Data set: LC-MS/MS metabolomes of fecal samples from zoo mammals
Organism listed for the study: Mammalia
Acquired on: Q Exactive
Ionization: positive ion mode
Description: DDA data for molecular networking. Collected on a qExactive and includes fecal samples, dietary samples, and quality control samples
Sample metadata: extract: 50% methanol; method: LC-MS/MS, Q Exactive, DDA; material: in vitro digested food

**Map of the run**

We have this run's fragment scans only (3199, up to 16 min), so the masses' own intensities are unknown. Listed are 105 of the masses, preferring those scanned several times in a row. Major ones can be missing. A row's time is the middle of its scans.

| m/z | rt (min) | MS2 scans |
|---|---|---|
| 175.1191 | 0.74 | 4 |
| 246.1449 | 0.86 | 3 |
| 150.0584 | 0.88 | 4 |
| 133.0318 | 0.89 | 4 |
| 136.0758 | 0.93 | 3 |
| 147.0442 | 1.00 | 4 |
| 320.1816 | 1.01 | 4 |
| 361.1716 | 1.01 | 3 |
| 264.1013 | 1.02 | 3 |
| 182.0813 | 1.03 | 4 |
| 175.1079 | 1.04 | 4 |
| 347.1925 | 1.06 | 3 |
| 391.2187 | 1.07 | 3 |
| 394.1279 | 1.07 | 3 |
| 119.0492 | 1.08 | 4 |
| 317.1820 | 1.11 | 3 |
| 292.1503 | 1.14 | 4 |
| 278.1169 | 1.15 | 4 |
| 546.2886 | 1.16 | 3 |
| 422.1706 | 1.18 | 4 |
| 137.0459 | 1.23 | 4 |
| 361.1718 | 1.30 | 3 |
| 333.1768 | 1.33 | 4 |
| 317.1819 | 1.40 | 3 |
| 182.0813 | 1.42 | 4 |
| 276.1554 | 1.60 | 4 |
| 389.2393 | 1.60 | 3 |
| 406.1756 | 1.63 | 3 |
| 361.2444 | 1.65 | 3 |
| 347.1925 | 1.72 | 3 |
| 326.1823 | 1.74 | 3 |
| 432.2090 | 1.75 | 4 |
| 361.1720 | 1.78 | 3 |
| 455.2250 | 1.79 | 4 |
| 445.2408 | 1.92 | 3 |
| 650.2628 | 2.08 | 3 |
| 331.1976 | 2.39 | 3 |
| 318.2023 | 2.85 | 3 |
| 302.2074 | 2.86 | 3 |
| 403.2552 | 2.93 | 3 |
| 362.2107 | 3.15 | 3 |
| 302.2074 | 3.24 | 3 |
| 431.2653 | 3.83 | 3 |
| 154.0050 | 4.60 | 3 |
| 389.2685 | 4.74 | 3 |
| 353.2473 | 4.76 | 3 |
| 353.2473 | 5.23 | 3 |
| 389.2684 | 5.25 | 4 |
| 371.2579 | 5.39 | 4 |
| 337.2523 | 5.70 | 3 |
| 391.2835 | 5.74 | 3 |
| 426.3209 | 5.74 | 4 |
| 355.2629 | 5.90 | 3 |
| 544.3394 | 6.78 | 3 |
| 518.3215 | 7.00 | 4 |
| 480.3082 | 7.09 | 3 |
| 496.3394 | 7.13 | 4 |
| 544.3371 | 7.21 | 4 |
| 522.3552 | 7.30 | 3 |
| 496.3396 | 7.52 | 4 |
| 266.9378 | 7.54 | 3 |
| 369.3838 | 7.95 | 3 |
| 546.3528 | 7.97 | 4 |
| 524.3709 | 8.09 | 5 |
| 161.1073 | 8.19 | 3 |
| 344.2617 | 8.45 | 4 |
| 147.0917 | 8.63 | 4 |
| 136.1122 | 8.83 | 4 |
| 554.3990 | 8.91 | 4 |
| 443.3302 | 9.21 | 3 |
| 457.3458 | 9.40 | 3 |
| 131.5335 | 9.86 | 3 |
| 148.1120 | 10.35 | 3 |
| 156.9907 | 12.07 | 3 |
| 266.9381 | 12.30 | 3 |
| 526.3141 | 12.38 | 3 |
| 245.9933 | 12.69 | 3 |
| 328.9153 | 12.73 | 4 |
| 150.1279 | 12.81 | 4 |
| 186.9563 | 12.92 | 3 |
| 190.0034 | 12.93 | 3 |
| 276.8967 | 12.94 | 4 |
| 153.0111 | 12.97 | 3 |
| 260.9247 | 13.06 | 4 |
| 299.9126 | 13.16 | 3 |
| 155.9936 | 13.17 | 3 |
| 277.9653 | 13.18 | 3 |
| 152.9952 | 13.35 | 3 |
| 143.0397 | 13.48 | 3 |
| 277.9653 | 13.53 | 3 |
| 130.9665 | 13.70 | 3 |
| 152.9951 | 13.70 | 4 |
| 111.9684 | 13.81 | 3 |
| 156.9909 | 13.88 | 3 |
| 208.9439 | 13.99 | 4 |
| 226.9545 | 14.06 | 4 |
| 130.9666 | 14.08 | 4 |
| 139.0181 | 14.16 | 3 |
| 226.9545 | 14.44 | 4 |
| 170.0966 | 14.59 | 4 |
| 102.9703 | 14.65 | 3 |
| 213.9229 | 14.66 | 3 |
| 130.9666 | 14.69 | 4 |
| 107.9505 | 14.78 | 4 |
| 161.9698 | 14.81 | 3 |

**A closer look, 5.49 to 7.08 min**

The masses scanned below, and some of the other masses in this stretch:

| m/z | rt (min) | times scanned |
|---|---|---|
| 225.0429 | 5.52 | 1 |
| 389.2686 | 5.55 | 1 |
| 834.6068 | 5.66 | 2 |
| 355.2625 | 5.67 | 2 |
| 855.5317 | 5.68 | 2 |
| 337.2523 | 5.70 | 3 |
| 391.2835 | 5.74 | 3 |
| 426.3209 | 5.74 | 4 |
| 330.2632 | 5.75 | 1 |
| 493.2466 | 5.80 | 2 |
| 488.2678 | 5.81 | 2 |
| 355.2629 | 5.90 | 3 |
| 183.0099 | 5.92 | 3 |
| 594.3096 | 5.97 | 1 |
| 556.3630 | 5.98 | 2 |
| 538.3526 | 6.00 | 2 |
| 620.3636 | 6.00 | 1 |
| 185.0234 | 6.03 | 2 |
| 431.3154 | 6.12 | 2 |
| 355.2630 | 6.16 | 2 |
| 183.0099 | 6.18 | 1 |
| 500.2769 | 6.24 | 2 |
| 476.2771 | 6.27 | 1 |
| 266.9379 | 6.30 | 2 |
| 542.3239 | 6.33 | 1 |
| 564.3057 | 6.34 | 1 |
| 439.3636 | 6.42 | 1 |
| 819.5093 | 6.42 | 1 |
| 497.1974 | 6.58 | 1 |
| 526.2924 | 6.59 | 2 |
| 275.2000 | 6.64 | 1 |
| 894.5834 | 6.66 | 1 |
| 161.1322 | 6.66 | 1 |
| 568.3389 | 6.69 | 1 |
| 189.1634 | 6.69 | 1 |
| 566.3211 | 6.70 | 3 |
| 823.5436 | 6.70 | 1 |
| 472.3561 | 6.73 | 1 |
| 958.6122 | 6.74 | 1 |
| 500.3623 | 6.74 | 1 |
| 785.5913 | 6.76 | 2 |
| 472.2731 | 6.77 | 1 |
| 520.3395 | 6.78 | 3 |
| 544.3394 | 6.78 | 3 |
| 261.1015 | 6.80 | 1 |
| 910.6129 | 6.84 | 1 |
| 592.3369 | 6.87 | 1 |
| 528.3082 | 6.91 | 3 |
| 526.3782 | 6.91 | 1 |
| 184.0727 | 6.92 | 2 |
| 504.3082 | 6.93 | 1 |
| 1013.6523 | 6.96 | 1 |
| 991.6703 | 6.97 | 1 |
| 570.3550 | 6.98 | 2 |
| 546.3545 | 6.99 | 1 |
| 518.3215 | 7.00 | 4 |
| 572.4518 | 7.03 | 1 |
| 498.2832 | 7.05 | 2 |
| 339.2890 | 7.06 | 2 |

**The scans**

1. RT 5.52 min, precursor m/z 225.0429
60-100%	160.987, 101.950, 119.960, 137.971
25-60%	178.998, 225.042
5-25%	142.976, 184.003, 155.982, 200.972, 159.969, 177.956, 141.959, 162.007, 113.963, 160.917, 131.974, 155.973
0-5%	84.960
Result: Reads as inorganic or metal-containing ion.

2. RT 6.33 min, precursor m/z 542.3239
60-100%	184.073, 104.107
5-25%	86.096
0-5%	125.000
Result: Level 3: LPC 20:5 | C28H48NO7P | [M+H]+. Double-bond position and branching are not determined.
Assigned peaks: 86.096: C5H12N+ | 104.107: C5H14NO+ | 125.000: C2H6O4P+ | 184.073: C5H15NO4P+

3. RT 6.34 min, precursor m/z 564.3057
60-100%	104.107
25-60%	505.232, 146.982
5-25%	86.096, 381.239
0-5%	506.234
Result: Appears at about the same time as scan 2, and the two masses fit one molecule, C28H48NO7P, as [M+H]+ there and [M+Na]+ here. Tentatively the lipid LPC 20:5 (C28H48NO7P, [M+Na]+).
Assigned peaks: 86.096: C5H12N+ | 104.107: C5H14NO+ | 146.982: C2H5NaO4P+ | 505.232: C25H39NaO7P+ (loss of C3H9N)

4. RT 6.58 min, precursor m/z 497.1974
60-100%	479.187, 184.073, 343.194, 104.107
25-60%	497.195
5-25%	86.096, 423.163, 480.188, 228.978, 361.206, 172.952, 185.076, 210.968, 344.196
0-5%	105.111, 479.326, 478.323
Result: Neutral losses: H2O to 479.187. By mass alone: 104.107 C5H14NO+, 86.096 C5H12N+. Possible markers: 104.107 (choline). No confident formula. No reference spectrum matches.

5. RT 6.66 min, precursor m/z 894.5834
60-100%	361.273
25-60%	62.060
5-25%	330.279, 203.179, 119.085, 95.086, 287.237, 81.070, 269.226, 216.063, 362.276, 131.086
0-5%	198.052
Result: By mass alone: 131.086 C10H11+, 119.085 C9H11+, 95.086 C7H11+, 81.070 C6H9+, 62.060 C2H8NO+. No confident formula. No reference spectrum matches.

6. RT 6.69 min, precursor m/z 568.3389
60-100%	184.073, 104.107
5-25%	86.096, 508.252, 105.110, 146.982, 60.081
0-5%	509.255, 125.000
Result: Tentatively the lipid LPC 22:6 (C30H50NO7P, [M+H]+).
Assigned peaks: 60.081: C3H10N+ | 86.096: C5H12N+ | 104.107: C5H14NO+ | 125.000: C2H6O4P+ | 184.073: C5H15NO4P+

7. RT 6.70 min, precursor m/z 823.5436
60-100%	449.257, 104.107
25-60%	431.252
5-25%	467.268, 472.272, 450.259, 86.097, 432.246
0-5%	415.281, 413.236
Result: By mass alone: 104.107 C5H14NO+, 86.097 C5H12N+. Possible markers: 104.107 (choline). No confident formula. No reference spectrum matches.

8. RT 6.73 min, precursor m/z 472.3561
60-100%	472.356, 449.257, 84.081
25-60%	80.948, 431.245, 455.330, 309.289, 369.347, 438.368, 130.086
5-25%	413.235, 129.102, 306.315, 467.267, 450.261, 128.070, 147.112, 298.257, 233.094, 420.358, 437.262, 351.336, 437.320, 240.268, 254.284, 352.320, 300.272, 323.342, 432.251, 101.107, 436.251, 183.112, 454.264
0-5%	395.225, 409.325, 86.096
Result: Neutral losses: NH3 to 455.330, H2S to 438.368. By mass alone: 147.112 C6H15N2O2+, 130.086 C6H12NO2+, 129.102 C6H13N2O+, 128.070 C6H10NO2+, 101.107 C5H13N2+, 84.081 C5H10N+. Possible markers: 84.081 (lysine or pipecolate immonium). No confident formula. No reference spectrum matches.

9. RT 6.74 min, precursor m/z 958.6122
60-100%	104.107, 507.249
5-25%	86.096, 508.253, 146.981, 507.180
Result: By mass alone: 104.107 C5H14NO+, 86.096 C5H12N+. Possible markers: 104.107 (choline), 86.096 (leucine or isoleucine immonium). No confident formula. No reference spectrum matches.

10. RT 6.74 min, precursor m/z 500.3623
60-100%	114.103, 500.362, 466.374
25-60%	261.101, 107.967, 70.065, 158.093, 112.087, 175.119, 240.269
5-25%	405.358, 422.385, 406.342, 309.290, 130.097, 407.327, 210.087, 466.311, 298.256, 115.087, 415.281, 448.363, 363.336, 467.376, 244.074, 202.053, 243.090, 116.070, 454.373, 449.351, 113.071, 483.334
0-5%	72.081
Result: Neutral losses: H2S to 466.374. By mass alone: 158.093 C6H12N3O2+, 130.097 C5H12N3O+, 116.070 C5H10NO2+, 115.087 C5H11N2O+, 114.103 C5H12N3+, 113.071 C5H9N2O+, 112.087 C5H10N3+, 70.065 C4H8N+. Possible markers: 70.065 (proline immonium). No confident formula. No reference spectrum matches.

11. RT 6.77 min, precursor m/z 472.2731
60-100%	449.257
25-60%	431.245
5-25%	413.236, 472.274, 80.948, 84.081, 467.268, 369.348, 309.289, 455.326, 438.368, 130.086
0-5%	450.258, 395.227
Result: By mass alone: 130.086 C6H12NO2+, 84.081 C5H10N+. No confident formula. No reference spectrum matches.

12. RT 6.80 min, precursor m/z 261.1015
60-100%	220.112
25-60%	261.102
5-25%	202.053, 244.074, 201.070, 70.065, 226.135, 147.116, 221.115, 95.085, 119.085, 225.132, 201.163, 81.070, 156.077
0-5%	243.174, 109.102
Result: Neutral losses: NH3 to 244.074. By mass alone: 156.077 C6H10N3O2+, 147.116 C11H15+, 119.085 C9H11+, 95.085 C7H11+, 81.070 C6H9+, 70.065 C4H8N+. No confident formula. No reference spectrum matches.

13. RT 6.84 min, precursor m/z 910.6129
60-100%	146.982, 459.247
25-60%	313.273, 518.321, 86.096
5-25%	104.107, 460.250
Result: By mass alone: 104.107 C5H14NO+, 86.096 C5H12N+. Possible markers: 86.096 (leucine or isoleucine immonium). No confident formula. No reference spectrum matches.

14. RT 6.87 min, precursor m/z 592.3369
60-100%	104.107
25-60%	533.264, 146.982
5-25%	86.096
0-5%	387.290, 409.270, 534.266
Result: Tentatively the lipid LPC 22:5 (C30H52NO7P, [M+Na]+).
Assigned peaks: 86.096: C5H12N+ | 104.107: C5H14NO+ | 146.982: C2H5NaO4P+ | 387.290: C25H39O3+ | 533.264: C27H43NaO7P+ (loss of C3H9N)

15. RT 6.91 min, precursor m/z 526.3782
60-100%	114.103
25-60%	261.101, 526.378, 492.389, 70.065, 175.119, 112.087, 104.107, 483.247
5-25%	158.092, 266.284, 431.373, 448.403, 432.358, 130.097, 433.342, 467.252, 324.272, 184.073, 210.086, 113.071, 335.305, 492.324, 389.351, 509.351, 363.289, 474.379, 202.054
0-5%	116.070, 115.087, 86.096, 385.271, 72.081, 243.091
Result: Neutral losses: H2S to 492.389. By mass alone: 158.092 C6H12N3O2+, 130.097 C5H12N3O+, 114.103 C5H12N3+, 113.071 C5H9N2O+, 112.087 C5H10N3+, 104.107 C5H14NO+, 70.065 C4H8N+. Possible markers: 104.107 (choline), 70.065 (proline immonium). No confident formula. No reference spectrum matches.

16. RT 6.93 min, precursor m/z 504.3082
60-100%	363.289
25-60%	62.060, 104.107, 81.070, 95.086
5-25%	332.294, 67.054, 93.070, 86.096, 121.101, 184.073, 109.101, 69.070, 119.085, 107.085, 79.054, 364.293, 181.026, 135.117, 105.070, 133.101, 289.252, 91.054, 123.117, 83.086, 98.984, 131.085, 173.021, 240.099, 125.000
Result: The ion is C25H47NO7P+. Likely class: Glycerophospholipids.
Assigned peaks: 62.060: C2H8NO+ | 67.054: C5H7+ | 69.070: C5H9+ | 79.054: C6H7+ | 81.070: C6H9+ | 83.086: C6H11+ | 86.096: C5H12N+ | 91.054: C7H7+ | 93.070: C7H9+ | 95.086: C7H11+ | 98.984: H4O4P+ | 104.107: C5H14NO+ | 105.070: C8H9+ | 107.085: C8H11+ | 109.101: C8H13+ | 119.085: C9H11+ | 121.101: C9H13+ | 123.117: C9H15+ | 125.000: C2H6O4P+ | 131.085: C10H11+ | 133.101: C10H13+ | 135.117: C10H15+ | 173.021: C3H10O6P+ | 181.026: C5H10O5P+ | 184.073: C5H15NO4P+ | 240.099: C8H19NO5P+ | 289.252: C20H33O+ | 332.294: C22H38NO+ (loss of C3H9O6P) | 363.289: C23H39O3+ (loss of C2H8NO4P)

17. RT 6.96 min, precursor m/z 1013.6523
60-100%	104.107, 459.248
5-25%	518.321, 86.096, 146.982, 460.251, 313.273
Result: The ion is C48H100N2NaO14P2+.
Assigned peaks: 86.096: C5H12N+ | 104.107: C5H14NO+ | 146.982: C2H5NaO4P+ | 518.321: C24H50NNaO7P+

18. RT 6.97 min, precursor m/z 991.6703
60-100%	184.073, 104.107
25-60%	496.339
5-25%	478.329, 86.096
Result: The ion is C48H101N2O14P2+. Likely class: Glycerophospholipids.
Assigned peaks: 86.096: C5H12N+ | 104.107: C5H14NO+ | 184.073: C5H15NO4P+ | 478.329: C24H49NO6P+ | 496.339: C24H51NO7P+

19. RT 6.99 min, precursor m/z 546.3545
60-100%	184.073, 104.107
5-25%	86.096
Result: Fragments are those of a lysophosphatidylcholine. Mass fits LPC 20:3, C28H52NO7P, as [M+H]+. The chain is known only by its carbons and double bonds.
Assigned peaks: 86.096: C5H12N+ | 104.107: C5H14NO+ | 184.073: C5H15NO4P+

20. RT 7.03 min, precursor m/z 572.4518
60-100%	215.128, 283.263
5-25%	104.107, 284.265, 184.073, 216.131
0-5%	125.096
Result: Ion formula probably C32H62NO7+.
Assigned peaks: 104.107: C5H14NO+ | 125.096: C8H13O+ | 215.128: C11H19O4+ | 283.263: C18H35O2+

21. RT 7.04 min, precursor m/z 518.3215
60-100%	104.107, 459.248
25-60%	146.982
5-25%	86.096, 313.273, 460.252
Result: LPC 16:0, C24H50NO7P, [M+Na]+ (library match).
Assigned peaks: 86.096: C5H12N+ | 104.107: C5H14NO+ | 146.982: C2H5NaO4P+ | 313.273: C19H37O3+ | 459.248: C21H41NaO7P+ (loss of C3H9N)

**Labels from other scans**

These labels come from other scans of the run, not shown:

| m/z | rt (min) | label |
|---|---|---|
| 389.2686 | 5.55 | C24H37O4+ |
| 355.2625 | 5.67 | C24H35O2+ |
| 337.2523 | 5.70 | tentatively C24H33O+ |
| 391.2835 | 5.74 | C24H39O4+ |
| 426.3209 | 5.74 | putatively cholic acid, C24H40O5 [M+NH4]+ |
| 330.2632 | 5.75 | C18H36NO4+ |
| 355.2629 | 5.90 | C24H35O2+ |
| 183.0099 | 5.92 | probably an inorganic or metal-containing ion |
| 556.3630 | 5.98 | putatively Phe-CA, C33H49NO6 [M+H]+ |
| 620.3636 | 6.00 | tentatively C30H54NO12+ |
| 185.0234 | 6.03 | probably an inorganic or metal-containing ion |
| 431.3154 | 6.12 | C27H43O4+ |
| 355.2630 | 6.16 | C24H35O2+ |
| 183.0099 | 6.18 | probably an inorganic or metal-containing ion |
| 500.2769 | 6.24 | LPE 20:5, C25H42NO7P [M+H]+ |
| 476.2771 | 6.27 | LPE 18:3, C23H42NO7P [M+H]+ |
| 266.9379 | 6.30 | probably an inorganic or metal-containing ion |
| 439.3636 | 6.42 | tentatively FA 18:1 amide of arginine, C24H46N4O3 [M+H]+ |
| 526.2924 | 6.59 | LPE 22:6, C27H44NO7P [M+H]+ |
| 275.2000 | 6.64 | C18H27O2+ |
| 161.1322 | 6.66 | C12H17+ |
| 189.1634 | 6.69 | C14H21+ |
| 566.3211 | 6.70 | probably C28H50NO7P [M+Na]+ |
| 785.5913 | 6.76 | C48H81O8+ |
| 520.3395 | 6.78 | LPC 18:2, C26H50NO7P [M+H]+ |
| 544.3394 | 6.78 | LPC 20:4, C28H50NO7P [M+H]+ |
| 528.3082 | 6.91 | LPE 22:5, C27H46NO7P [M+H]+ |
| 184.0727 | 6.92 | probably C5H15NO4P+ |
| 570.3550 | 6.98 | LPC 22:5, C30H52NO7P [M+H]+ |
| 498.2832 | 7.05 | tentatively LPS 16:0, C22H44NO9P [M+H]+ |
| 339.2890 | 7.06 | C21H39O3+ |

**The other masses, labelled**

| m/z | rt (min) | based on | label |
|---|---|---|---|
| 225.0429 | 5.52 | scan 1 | probably an inorganic or metal-containing ion |
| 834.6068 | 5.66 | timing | probably [2M+NH4]+ of the molecule that gives 426.3209 (putatively cholic acid) |
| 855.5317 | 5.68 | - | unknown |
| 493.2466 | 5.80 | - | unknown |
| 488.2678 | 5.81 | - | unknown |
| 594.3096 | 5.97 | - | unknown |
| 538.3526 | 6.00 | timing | probably [M+H-H2O]+ of the molecule that gives 556.3630 (putatively Phe-CA) |
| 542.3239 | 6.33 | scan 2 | LPC 20:5, C28H48NO7P [M+H]+ |
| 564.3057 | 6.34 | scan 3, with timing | probably [M+Na]+ of the molecule that gives 542.3239 (LPC 20:5) |
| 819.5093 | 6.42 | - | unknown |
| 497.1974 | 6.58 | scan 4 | unknown |
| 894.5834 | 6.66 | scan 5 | unknown |
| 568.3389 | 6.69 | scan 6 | tentatively LPC 22:6, C30H50NO7P [M+H]+ |
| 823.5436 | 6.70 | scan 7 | unknown |
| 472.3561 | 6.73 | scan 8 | unknown |
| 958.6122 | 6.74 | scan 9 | unknown |
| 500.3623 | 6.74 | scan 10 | unknown |
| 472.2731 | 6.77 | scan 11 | unknown |
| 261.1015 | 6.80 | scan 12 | unknown |
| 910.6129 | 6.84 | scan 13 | unknown |
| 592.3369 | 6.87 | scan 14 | tentatively LPC 22:5, C30H52NO7P [M+Na]+ |
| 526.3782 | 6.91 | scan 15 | unknown |
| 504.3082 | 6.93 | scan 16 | C25H47NO7P+ |
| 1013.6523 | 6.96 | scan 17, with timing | probably [2M+Na]+ of the molecule that gives 518.3215 (putatively LPC 16:0) |
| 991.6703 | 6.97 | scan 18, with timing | probably [2M+H]+ of the molecule that gives 518.3215 (putatively LPC 16:0) |
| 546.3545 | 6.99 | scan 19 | LPC 20:3, C28H52NO7P [M+H]+ |
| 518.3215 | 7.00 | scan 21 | putatively LPC 16:0, C24H50NO7P [M+Na]+ |
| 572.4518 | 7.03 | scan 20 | tentatively C32H62NO7+ |

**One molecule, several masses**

- At 5.74 min, 2 masses probably come from one molecule, putatively cholic acid (C24H40O5): 426.3209 [M+NH4]+ and 834.6068 [2M+NH4]+.
- At 5.98 min, 2 masses probably come from one molecule, putatively Phe-CA (C33H49NO6): 556.3630 [M+H]+ and 538.3526 [M+H-H2O]+.
- At 6.33 min, 2 masses probably come from one molecule, LPC 20:5 (C28H48NO7P): 542.3239 [M+H]+ and 564.3057 [M+Na]+.
- At 7.00 min, 3 masses probably come from one molecule, putatively LPC 16:0 (C24H50NO7P): 518.3215 [M+Na]+, 991.6703 [2M+H]+ and 1013.6523 [2M+Na]+.